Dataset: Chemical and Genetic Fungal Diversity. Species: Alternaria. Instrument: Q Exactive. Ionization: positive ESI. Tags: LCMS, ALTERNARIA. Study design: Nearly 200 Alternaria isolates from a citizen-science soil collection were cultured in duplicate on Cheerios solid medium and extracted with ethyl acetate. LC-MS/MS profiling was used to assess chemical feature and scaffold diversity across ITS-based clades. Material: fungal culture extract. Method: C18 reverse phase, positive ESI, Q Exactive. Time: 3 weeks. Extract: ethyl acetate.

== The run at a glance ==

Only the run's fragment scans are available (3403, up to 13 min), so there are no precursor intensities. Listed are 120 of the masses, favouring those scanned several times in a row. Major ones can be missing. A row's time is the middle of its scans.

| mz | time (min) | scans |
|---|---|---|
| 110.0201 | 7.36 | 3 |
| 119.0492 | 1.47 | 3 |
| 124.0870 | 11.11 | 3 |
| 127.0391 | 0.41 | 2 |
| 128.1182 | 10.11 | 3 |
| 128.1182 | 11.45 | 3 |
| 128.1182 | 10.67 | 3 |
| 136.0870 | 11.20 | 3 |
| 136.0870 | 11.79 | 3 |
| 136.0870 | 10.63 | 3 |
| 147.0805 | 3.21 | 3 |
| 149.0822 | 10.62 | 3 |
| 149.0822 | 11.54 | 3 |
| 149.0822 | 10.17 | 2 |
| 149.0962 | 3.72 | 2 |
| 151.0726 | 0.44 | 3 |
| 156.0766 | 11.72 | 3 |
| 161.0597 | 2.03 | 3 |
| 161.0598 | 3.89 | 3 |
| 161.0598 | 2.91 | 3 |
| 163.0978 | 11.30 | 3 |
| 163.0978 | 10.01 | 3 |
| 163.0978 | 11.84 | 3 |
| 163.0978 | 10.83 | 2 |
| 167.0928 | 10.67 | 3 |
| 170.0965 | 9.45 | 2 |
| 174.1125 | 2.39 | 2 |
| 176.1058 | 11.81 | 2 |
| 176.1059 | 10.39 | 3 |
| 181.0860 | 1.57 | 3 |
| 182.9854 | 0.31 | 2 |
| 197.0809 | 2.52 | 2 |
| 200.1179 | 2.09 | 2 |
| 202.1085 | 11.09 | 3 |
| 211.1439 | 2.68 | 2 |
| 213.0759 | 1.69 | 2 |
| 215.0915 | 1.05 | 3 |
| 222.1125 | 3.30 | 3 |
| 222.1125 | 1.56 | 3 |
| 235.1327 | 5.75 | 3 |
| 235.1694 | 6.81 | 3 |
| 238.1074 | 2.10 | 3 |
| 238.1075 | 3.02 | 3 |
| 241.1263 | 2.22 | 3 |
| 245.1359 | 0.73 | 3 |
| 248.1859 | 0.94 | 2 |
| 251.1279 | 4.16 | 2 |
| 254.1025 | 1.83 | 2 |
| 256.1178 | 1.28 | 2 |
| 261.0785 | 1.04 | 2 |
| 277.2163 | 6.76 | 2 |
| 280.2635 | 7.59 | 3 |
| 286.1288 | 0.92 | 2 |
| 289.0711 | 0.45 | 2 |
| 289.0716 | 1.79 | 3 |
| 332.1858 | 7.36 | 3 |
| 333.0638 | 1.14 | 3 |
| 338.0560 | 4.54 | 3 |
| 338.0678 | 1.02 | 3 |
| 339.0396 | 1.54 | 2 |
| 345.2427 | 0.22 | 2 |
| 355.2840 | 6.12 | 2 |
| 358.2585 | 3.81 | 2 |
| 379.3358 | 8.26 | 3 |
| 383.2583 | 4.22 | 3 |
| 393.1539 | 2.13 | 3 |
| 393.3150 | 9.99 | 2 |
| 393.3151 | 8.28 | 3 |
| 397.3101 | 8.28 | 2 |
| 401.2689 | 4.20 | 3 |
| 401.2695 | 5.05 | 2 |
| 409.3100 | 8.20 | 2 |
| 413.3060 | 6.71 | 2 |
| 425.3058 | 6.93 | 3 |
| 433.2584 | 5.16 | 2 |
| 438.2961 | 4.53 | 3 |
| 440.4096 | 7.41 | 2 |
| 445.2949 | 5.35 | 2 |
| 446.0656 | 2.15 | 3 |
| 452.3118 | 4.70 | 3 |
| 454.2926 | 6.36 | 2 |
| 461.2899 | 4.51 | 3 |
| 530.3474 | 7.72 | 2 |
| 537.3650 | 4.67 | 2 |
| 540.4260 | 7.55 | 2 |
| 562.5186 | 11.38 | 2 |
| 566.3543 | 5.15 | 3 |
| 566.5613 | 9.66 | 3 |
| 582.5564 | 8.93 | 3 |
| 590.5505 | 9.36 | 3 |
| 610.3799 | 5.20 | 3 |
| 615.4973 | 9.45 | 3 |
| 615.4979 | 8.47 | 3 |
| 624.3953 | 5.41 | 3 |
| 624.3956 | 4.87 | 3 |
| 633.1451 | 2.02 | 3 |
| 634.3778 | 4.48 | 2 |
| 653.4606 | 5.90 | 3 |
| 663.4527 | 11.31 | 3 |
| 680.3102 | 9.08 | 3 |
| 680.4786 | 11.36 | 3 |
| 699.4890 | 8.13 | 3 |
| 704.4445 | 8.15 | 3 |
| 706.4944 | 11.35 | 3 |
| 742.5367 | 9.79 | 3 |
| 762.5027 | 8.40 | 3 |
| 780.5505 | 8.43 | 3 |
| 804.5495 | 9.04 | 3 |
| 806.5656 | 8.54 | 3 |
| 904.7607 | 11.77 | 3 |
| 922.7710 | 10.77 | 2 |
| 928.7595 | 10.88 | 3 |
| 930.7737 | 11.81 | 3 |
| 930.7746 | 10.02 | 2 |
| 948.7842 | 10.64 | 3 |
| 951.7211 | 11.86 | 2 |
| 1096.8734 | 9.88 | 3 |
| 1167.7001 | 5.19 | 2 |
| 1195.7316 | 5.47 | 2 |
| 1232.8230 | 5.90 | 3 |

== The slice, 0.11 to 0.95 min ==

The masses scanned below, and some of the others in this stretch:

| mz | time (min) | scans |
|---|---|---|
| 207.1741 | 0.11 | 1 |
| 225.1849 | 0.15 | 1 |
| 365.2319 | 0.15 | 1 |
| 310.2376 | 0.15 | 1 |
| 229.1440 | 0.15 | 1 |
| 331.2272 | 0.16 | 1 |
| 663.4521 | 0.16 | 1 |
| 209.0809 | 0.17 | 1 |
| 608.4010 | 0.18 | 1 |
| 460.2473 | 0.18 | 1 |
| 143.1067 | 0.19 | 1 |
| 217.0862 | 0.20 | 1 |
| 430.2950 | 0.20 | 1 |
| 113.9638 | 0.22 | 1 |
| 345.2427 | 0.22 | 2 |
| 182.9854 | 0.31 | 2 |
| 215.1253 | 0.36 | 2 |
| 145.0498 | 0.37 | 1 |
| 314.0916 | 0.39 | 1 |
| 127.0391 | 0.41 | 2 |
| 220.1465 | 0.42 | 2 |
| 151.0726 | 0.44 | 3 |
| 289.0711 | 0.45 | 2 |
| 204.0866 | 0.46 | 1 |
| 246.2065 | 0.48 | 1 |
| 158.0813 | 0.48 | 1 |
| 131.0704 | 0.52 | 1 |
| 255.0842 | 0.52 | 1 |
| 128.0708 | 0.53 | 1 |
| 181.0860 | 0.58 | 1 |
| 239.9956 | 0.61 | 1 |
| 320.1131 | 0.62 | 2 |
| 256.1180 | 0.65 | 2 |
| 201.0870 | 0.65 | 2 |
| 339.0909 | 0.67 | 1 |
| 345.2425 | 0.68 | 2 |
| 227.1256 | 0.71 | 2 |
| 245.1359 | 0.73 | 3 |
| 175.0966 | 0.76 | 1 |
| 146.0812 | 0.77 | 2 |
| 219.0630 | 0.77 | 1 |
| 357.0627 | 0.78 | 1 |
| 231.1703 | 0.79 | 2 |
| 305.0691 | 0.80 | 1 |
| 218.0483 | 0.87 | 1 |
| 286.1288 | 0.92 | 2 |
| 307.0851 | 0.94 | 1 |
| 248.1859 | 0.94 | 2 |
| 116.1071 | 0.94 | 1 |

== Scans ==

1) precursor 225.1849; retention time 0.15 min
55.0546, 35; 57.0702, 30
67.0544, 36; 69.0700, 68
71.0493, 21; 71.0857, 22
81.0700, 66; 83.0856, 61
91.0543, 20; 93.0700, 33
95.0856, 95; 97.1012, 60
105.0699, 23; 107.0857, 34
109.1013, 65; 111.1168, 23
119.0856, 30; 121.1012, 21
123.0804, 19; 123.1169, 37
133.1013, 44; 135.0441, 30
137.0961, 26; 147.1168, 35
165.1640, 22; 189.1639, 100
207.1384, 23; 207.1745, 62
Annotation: The ion is C14H25O2+.
Assigned peaks:
  55.0546: C4H7+ (loss of C10H18O2)
  57.0702: C4H9+ (loss of C10H16O2)
  67.0544: C5H7+ (loss of C9H18O2)
  69.0700: C5H9+ (loss of C9H16O2)
  71.0493: C4H7O+ (loss of C10H18O)
  71.0857: C5H11+ (loss of C9H14O2)
  81.0700: C6H9+ (loss of C8H16O2)
  83.0856: C6H11+ (loss of C8H14O2)
  91.0543: C7H7+
  93.0700: C7H9+ (loss of C7H16O2)
  95.0856: C7H11+ (loss of C7H14O2)
  97.1012: C7H13+ (loss of C7H12O2)
  105.0699: C8H9+
  107.0857: C8H11+ (loss of C6H14O2)
  109.1013: C8H13+ (loss of C6H12O2)
  111.1168: C8H15+ (loss of C6H10O2)
  119.0856: C9H11+
  121.1012: C9H13+ (loss of C5H12O2)
  123.0804: C8H11O+ (loss of C6H14O)
  123.1169: C9H15+ (loss of C5H10O2)
  137.0961: C9H13O+ (loss of C5H12O)
  147.1168: C11H15+
  165.1640: C12H21+ (loss of C2H4O2)
  189.1639: C14H21+ (loss of 2 H2O)
  207.1745: C14H23O+ (loss of H2O)

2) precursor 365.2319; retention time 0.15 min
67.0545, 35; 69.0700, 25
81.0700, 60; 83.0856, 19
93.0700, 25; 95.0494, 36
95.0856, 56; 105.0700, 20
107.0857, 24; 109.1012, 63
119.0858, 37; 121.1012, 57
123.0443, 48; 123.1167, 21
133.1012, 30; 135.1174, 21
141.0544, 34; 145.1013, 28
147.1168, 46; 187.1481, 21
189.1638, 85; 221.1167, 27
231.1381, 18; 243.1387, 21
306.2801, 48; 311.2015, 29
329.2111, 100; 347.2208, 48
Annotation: The ion is C21H33O5+. Class: Prenol lipids.
Assigned peaks:
  67.0545: C5H7+
  69.0700: C5H9+
  81.0700: C6H9+
  83.0856: C6H11+
  93.0700: C7H9+
  95.0494: C6H7O+
  95.0856: C7H11+
  105.0700: C8H9+
  107.0857: C8H11+
  109.1012: C8H13+
  119.0858: C9H11+
  121.1012: C9H13+
  123.0443: C7H7O2+
  123.1167: C9H15+
  133.1012: C10H13+
  135.1174: C10H15+
  141.0544: C7H9O3+
  145.1013: C11H13+
  147.1168: C11H15+
  187.1481: C14H19+ (loss of C7H14O5)
  189.1638: C14H21+ (loss of C7H12O5)
  221.1167: C13H17O3+ (loss of C8H16O2)
  231.1381: C15H19O2+ (loss of C6H14O3)
  311.2015: C21H27O2+ (loss of 3 H2O)
  329.2111: C21H29O3+ (loss of 2 H2O)
  347.2208: C21H31O4+ (loss of H2O)

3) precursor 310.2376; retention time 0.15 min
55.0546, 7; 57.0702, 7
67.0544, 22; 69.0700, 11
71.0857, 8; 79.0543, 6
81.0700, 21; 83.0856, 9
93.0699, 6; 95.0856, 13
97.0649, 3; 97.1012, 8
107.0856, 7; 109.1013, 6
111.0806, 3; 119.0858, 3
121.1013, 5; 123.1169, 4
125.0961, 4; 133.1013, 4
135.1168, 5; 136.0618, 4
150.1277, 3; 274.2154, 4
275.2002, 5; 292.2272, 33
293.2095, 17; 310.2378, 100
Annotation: The ion is C18H32NO3+.
Assigned peaks:
  55.0546: C4H7+
  57.0702: C4H9+
  67.0544: C5H7+
  69.0700: C5H9+
  71.0857: C5H11+
  79.0543: C6H7+
  81.0700: C6H9+
  83.0856: C6H11+
  93.0699: C7H9+
  95.0856: C7H11+
  97.0649: C6H9O+
  97.1012: C7H13+
  107.0856: C8H11+
  109.1013: C8H13+
  111.0806: C7H11O+ (loss of C11H21NO2)
  119.0858: C9H11+ (loss of C9H21NO3)
  121.1013: C9H13+ (loss of C9H19NO3)
  123.1169: C9H15+ (loss of C9H17NO3)
  125.0961: C8H13O+ (loss of C10H19NO2)
  133.1013: C10H13+ (loss of C8H19NO3)
  135.1168: C10H15+ (loss of C8H17NO3)
  150.1277: C10H16N+ (loss of C8H16O3)
  275.2002: C18H27O2+ (loss of H2O + NH3)
  292.2272: C18H30NO2+ (loss of H2O)
  310.2378: C18H32NO3+ (precursor)

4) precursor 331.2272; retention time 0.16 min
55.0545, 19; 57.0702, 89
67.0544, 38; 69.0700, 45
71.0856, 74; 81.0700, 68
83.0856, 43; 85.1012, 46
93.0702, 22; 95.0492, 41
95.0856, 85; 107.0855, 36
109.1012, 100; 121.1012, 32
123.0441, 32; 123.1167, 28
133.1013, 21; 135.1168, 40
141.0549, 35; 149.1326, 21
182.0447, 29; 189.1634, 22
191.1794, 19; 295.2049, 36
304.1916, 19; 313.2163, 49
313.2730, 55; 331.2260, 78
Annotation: The ion is C21H31O3+.
Assigned peaks:
  55.0545: C4H7+
  57.0702: C4H9+
  67.0544: C5H7+
  69.0700: C5H9+
  71.0856: C5H11+
  81.0700: C6H9+
  83.0856: C6H11+
  85.1012: C6H13+
  93.0702: C7H9+
  95.0492: C6H7O+
  95.0856: C7H11+
  107.0855: C8H11+
  109.1012: C8H13+
  121.1012: C9H13+
  123.0441: C7H7O2+
  123.1167: C9H15+
  133.1013: C10H13+ (loss of C11H18O3)
  135.1168: C10H15+ (loss of C11H16O3)
  141.0549: C7H9O3+ (loss of C14H22)
  149.1326: C11H17+ (loss of C10H14O3)
  189.1634: C14H21+ (loss of C7H10O3)
  191.1794: C14H23+ (loss of C7H8O3)
  295.2049: C21H27O+ (loss of 2 H2O)
  313.2163: C21H29O2+ (loss of H2O)
  331.2260: C21H31O3+ (precursor)

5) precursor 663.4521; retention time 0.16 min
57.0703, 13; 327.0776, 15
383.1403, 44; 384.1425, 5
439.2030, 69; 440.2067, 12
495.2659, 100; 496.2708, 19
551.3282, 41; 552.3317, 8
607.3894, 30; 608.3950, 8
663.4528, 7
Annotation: Putatively Tris(2,4-di-tert-butylphenyl)phosphate (C42H63O4P, [M+H]+): CC(C)(C)c1ccc(OP(=O)(Oc2ccc(C(C)(C)C)cc2C(C)(C)C)Oc2ccc(C(C)(C)C)cc2C(C)(C)C)c(C(C)(C)C)c1 Stereochemistry is not determined. (Organic acids and derivatives > Organic phosphoric acids and derivatives).
Assigned peaks:
  327.0776: C18H16O4P+
  383.1403: C22H24O4P+
  439.2030: C26H32O4P+
  495.2659: C30H40O4P+ (loss of C12H24)
  551.3282: C34H48O4P+ (loss of C8H16)
  607.3894: C38H56O4P+ (loss of C4H8)
  663.4528: C42H64O4P+ (precursor)

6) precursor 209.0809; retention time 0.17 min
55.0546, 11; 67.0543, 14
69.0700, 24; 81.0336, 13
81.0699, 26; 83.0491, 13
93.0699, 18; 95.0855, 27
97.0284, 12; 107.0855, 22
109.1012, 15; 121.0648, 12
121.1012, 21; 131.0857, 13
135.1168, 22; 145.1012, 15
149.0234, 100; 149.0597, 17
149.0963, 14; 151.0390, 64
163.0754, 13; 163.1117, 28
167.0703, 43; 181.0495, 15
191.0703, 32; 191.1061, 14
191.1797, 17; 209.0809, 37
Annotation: The ion is C11H13O4+. May be an in-source fragment.
Assigned peaks:
  55.0546: C4H7+ (loss of C7H6O4)
  67.0543: C5H7+ (loss of C6H6O4)
  69.0700: C5H9+ (loss of C6H4O4)
  81.0336: C5H5O+ (loss of C6H8O3)
  81.0699: C6H9+ (loss of C5H4O4)
  83.0491: C5H7O+ (loss of C6H6O3)
  93.0699: C7H9+ (loss of C4H4O4)
  95.0855: C7H11+ (loss of C4H2O4)
  97.0284: C5H5O2+ (loss of C6H8O2)
  107.0855: C8H11+ (loss of C3H2O4)
  109.1012: C8H13+ (loss of C3O4)
  121.0648: C8H9O+ (loss of C3H4O3)
  121.1012: C9H13+ (loss of C2O4)
  131.0857: C10H11+ (loss of CH2O4)
  149.0234: C8H5O3+ (loss of C3H8O)
  149.0597: C9H9O2+ (loss of C2H4O2)
  151.0390: C8H7O3+ (loss of C3H6O)
  163.0754: C10H11O2+ (loss of CH2O2)
  167.0703: C9H11O3+ (loss of C2H2O)
  181.0495: C9H9O4+ (loss of C2H4)
  191.0703: C11H11O3+ (loss of H2O)
  209.0809: C11H13O4+ (precursor)

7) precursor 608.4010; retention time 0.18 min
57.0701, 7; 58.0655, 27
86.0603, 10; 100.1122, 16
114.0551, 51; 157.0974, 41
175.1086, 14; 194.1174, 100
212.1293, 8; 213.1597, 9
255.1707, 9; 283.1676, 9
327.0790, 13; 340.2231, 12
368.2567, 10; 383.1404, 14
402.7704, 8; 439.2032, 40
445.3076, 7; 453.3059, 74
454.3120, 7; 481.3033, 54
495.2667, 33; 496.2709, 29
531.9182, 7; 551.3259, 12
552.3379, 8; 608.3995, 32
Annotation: Ion C31H54N5O7+, likely [M+H]+ of C31H53N5O7; structure open. Class: Peptidomimetics.
Chance of each structure for C31H53N5O7 [M+H]+:
  CCC(C)C1NC(=O)C2CCCN2C(=O)C(C(C)CC)OC(=O)CCNC(=O)C(C)N(C)C(=O)C(C(C)CC)N(C)C1=O 0.06
  CCC(C)C1N=C(O)C2CCCN2C(=O)C(CC(C)C)OC(=O)CCN=C(O)C(C)N(C)C(=O)C(C(C)CC)N(C)C1=O 0.06
  none of these 0.88
Assigned peaks:
  57.0701: C4H9+
  58.0655: C3H8N+
  86.0603: C4H8NO+
  100.1122: C6H14N+
  114.0551: C5H8NO2+
  157.0974: C7H13N2O2+
  175.1086: C7H15N2O3+
  194.1174: C11H16NO2+
  213.1597: C11H21N2O2+
  255.1707: C13H23N2O3+
  340.2231: C17H30N3O4+
  445.3076: C26H41N2O4+ (loss of C5H13N3O3)
  453.3059: C23H41N4O5+ (loss of C8H13NO2)
  552.3379: C27H46N5O7+ (loss of C4H8)
  608.3995: C31H54N5O7+ (precursor)

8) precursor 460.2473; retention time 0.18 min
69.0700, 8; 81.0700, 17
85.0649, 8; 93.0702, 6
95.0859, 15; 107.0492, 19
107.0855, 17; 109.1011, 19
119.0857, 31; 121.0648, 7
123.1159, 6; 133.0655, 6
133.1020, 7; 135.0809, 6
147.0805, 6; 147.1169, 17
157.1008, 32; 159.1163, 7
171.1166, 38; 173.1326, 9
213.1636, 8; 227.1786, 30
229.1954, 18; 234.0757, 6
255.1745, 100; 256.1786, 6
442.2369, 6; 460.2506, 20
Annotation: The ion is C29H34NO4+.
Assigned peaks:
  69.0700: C5H9+
  81.0700: C6H9+
  85.0649: C5H9O+
  93.0702: C7H9+
  95.0859: C7H11+
  107.0492: C7H7O+
  107.0855: C8H11+
  109.1011: C8H13+
  119.0857: C9H11+
  121.0648: C8H9O+
  123.1159: C9H15+
  133.0655: C9H9O+
  133.1020: C10H13+
  135.0809: C9H11O+
  147.0805: C10H11O+
  147.1169: C11H15+
  157.1008: C12H13+
  159.1163: C12H15+
  171.1166: C13H15+
  173.1326: C13H17+
  213.1636: C16H21+
  227.1786: C17H23+
  229.1954: C17H25+
  234.0757: C12H12NO4+
  255.1745: C18H23O+
  442.2369: C29H32NO3+ (loss of H2O)
  460.2506: C29H34NO4+ (precursor)

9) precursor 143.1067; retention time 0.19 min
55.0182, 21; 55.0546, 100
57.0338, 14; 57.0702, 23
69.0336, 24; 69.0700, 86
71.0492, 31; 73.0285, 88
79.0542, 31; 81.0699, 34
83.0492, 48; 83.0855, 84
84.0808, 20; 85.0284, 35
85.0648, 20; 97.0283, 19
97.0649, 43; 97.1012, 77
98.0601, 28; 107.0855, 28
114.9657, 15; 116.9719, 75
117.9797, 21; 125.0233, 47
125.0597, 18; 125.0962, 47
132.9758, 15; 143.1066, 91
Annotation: Formula only (level 4): ion C8H15O2+; adduct uncertain.
Assigned peaks:
  55.0182: C3H3O+ (loss of C5H12O)
  55.0546: C4H7+ (loss of C4H8O2)
  57.0338: C3H5O+ (loss of C5H10O)
  57.0702: C4H9+ (loss of C4H6O2)
  69.0336: C4H5O+ (loss of C4H10O)
  69.0700: C5H9+ (loss of C3H6O2)
  71.0492: C4H7O+ (loss of C4H8O)
  73.0285: C3H5O2+ (loss of C5H10)
  79.0542: C6H7+
  81.0699: C6H9+ (loss of C2H6O2)
  83.0492: C5H7O+ (loss of C3H8O)
  83.0855: C6H11+ (loss of C2H4O2)
  85.0284: C4H5O2+ (loss of C4H10)
  85.0648: C5H9O+ (loss of C3H6O)
  97.0649: C6H9O+ (loss of C2H6O)
  97.1012: C7H13+ (loss of CH2O2)
  107.0855: C8H11+ (loss of 2 H2O)
  125.0962: C8H13O+ (loss of H2O)
  143.1066: C8H15O2+ (precursor)

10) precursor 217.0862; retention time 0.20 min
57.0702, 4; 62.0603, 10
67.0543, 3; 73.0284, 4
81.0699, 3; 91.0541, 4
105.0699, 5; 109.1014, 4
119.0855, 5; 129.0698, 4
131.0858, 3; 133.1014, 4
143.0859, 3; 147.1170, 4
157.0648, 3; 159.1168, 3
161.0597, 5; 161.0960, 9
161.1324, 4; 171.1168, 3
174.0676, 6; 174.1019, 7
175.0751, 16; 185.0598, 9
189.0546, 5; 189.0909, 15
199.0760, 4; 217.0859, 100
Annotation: The ion is C13H13O3+.
Assigned peaks:
  67.0543: C5H7+ (loss of C8H6O3)
  73.0284: C3H5O2+ (loss of C10H8O)
  81.0699: C6H9+ (loss of C7H4O3)
  91.0541: C7H7+ (loss of C6H6O3)
  105.0699: C8H9+ (loss of C5H4O3)
  119.0855: C9H11+ (loss of C4H2O3)
  129.0698: C10H9+ (loss of C3H4O3)
  131.0858: C10H11+ (loss of C3H2O3)
  133.1014: C10H13+ (loss of C3O3)
  143.0859: C11H11+ (loss of C2H2O3)
  157.0648: C11H9O+ (loss of C2H4O2)
  161.0597: C10H9O2+ (loss of C3H4O)
  161.0960: C11H13O+ (loss of C2O2)
  174.0676: C11H10O2+•
  175.0751: C11H11O2+ (loss of C2H2O)
  185.0598: C12H9O2+ (loss of CH4O)
  189.0546: C11H9O3+ (loss of C2H4)
  189.0909: C12H13O2+ (loss of CO)
  199.0760: C13H11O2+ (loss of H2O)
  217.0859: C13H13O3+ (precursor)

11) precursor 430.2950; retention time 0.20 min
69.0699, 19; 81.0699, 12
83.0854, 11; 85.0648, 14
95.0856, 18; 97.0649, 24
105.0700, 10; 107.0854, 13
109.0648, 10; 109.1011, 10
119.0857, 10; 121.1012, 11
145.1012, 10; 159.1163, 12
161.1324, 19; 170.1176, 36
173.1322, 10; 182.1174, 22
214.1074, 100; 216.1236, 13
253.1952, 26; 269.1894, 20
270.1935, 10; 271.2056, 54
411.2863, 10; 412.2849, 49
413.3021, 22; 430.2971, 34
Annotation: The ion is C26H40NO4+.
Assigned peaks:
  69.0699: C5H9+
  81.0699: C6H9+
  83.0854: C6H11+
  85.0648: C5H9O+
  95.0856: C7H11+
  97.0649: C6H9O+
  105.0700: C8H9+
  107.0854: C8H11+
  109.0648: C7H9O+
  109.1011: C8H13+
  119.0857: C9H11+
  121.1012: C9H13+
  145.1012: C11H13+
  159.1163: C12H15+
  161.1324: C12H17+
  170.1176: C9H16NO2+
  173.1322: C13H17+
  182.1174: C10H16NO2+
  214.1074: C10H16NO4+
  216.1236: C10H18NO4+
  253.1952: C19H25+ (loss of C7H15NO4)
  269.1894: C19H25O+ (loss of C7H15NO3)
  271.2056: C19H27O+ (loss of C7H13NO3)
  412.2849: C26H38NO3+ (loss of H2O)
  430.2971: C26H40NO4+ (precursor)

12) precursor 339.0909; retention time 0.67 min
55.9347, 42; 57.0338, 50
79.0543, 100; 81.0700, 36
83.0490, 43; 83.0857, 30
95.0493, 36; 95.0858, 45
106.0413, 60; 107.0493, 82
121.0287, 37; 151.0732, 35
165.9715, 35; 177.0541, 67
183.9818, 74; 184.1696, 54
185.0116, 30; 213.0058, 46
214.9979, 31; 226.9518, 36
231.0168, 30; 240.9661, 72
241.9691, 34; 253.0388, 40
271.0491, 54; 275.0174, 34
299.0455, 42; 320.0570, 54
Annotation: Small ions: 107.0493 C7H7O+, 95.0858 C7H11+, 95.0493 C6H7O+, 83.0857 C6H11+, 83.0490 C5H7O+, 81.0700 C6H9+, 79.0543 C6H7+, 57.0338 C3H5O+. No formula scored well. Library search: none.

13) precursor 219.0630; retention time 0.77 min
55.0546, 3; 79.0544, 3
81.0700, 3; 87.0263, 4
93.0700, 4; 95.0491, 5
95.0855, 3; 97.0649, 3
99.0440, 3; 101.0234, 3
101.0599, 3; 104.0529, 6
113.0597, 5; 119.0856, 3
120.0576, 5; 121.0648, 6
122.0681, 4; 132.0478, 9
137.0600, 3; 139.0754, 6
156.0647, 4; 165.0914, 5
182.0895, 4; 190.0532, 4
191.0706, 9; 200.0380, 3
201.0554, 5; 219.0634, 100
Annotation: Best ion formula, uncertain: C10H12NaO4+. A better scan would help confirm this.
Chance of each structure for C10H12O4 [M+Na]+:
  Cantharidin, CC12C(=O)OC(=O)C1(C)C1CCC2O1 0.26
  none of these 0.74
Assigned peaks:
  55.0546: C4H7+ (loss of C6H5NaO4)
  79.0544: C6H7+ (loss of C4H5NaO4)
  81.0700: C6H9+ (loss of C4H3NaO4)
  93.0700: C7H9+ (loss of C3H3NaO4)
  95.0491: C6H7O+ (loss of C4H5NaO3)
  95.0855: C7H11+ (loss of C3HNaO4)
  97.0649: C6H9O+ (loss of C4H3NaO3)
  99.0440: C5H7O2+ (loss of C5H5NaO2)
  101.0234: C4H5O3+ (loss of C6H7NaO)
  101.0599: C5H9O2+ (loss of C5H3NaO2)
  113.0597: C6H9O2+ (loss of C4H3NaO2)
  120.0576: C8H8O+•
  121.0648: C8H9O+ (loss of C2H3NaO3)
  137.0600: C8H9O2+ (loss of C2H3NaO2)
  139.0754: C8H11O2+ (loss of C2HNaO2)
  219.0634: C10H12NaO4+ (precursor)

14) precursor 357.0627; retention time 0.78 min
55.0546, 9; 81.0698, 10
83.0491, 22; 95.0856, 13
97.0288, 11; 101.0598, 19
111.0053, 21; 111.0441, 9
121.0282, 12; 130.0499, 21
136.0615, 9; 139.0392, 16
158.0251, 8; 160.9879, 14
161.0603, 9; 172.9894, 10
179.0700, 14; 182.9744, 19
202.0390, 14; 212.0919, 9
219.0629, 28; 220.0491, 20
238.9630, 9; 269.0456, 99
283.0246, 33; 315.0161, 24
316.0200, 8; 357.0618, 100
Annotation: Losses from the precursor: C3H6 to 315.0161. Small ions: 139.0392 C7H7O3+, 136.0615 C5H6N5+, 130.0499 C5H8NO3+, 111.0441 C6H7O2+, 101.0598 C5H9O2+, 97.0288 C5H5O2+, 95.0856 C7H11+, 83.0491 C5H7O+, 81.0698 C6H9+, 55.0546 C4H7+. No formula scored well. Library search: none.

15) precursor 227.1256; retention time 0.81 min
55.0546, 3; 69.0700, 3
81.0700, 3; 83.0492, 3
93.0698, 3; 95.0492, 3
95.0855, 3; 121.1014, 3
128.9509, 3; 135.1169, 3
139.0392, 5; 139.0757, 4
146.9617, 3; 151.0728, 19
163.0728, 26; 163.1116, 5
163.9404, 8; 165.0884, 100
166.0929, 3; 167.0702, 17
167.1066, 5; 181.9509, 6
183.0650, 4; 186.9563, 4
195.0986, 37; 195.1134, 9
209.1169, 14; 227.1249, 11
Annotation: Losses from the precursor: CH4O to 195.0986. Formula candidates: C10H20NaO4+ 0.20. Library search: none.

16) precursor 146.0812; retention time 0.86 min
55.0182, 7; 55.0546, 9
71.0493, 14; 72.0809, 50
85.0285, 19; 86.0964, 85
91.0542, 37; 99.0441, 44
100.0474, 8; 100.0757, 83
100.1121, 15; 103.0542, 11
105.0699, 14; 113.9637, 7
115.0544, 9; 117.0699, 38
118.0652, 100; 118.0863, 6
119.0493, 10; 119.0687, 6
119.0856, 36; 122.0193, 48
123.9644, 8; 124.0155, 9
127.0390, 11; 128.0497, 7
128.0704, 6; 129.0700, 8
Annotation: Ion C6H12NO3+, likely [M+H]+ of C6H11NO3; structure open.

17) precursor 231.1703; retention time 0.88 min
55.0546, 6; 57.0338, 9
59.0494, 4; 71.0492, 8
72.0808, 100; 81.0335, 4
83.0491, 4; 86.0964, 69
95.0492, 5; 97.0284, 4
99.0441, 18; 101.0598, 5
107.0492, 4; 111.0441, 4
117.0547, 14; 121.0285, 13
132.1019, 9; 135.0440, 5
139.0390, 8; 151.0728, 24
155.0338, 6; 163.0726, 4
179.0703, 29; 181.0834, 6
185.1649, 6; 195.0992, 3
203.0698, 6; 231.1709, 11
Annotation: Tentatively H-Ile-Val-OH, CCC(C)C(N)C(=O)NC(C(=O)O)C(C)C or a related isomer (C11H22N2O3, [M+H]+). Class: Carboxylic acids and derivatives.
Assigned peaks:
  55.0546: C4H7+ (loss of C7H16N2O3)
  57.0338: C3H5O+ (loss of C8H18N2O2)
  71.0492: C4H7O+ (loss of C7H16N2O2)
  72.0808: C4H10N+ (loss of C7H13NO3)
  81.0335: C5H5O+
  86.0964: C5H12N+ (loss of C6H11NO3)
  95.0492: C6H7O+
  97.0284: C5H5O2+
  99.0441: C5H7O2+ (loss of C6H16N2O)
  101.0598: C5H9O2+ (loss of C6H14N2O)
  107.0492: C7H7O+
  117.0547: C5H9O3+ (loss of C6H14N2)
  121.0285: C7H5O2+
  132.1019: C6H14NO2+ (loss of C5H9NO)
  185.1649: C10H21N2O+ (loss of CH2O2)
  231.1709: C11H23N2O3+ (precursor)

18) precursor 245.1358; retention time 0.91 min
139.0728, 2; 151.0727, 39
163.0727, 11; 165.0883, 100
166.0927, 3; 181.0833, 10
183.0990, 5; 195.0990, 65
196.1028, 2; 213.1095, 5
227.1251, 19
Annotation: Ion C8H17N6O3+, likely [M+H]+ of C8H16N6O3; structure open.
Assigned peaks:
  163.0727: C6H7N6+
  165.0883: C6H9N6+
  181.0833: C6H9N6O+
  183.0990: C6H11N6O+ (loss of C2H6O2)
  195.0990: C7H11N6O+
  213.1095: C7H13N6O2+ (loss of CH4O)
  227.1251: C8H15N6O2+ (loss of H2O)

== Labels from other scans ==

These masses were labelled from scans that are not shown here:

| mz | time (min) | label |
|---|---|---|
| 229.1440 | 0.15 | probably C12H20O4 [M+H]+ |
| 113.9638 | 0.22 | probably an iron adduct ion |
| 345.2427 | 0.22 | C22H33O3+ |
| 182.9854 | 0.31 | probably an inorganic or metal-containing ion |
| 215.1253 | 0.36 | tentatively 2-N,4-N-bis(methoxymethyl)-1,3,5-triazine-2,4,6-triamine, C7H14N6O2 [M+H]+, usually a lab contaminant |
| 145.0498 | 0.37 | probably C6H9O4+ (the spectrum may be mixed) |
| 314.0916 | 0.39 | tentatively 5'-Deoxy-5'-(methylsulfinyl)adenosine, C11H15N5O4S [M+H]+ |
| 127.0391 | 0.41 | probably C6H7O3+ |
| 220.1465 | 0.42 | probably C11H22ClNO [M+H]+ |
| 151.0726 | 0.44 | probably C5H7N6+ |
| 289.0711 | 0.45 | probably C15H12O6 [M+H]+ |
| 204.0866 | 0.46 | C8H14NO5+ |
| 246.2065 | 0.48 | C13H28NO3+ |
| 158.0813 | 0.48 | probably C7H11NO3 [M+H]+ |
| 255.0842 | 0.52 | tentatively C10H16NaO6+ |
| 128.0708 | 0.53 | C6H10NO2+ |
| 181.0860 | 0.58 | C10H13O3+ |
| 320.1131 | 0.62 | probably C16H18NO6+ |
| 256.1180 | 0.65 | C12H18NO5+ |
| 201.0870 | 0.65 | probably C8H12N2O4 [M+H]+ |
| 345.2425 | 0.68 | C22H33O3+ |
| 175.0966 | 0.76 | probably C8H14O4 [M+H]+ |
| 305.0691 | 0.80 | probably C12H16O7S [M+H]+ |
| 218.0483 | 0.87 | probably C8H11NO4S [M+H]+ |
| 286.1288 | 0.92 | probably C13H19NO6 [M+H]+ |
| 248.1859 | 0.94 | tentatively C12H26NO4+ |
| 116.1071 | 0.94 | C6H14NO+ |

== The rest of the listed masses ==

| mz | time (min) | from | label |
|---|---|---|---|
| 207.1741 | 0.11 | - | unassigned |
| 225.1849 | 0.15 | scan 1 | C14H25O2+ |
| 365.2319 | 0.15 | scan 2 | C21H33O5+ |
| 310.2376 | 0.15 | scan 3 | C18H32NO3+ |
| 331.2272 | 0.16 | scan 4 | C21H31O3+ |
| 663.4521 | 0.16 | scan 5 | putatively Tris(2,4-di-tert-butylphenyl)phosphate, C42H63O4P [M+H]+, usually a lab contaminant |
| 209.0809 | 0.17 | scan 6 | C11H13O4+ |
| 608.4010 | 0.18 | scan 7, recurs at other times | probably C31H53N5O7 [M+H]+ (perhaps background, or a peak's tail) |
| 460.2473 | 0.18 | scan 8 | C29H34NO4+ |
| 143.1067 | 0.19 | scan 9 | C8H15O2+ |
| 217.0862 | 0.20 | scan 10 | C13H13O3+ |
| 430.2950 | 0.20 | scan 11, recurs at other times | C26H40NO4+ (perhaps background, or a peak's tail) |
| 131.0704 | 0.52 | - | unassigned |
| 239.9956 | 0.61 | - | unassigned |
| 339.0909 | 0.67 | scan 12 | unassigned |
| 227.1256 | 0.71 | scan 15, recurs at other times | unassigned (perhaps background, or a peak's tail) |
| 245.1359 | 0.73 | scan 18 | probably C8H16N6O3 [M+H]+ |
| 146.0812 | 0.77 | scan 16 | probably C6H11NO3 [M+H]+ |
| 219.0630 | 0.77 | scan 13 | tentatively C10H12NaO4+ |
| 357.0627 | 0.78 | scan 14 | unassigned |
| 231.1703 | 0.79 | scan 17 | tentatively H-Ile-Val-OH or an isomer, C11H22N2O3 [M+H]+ |
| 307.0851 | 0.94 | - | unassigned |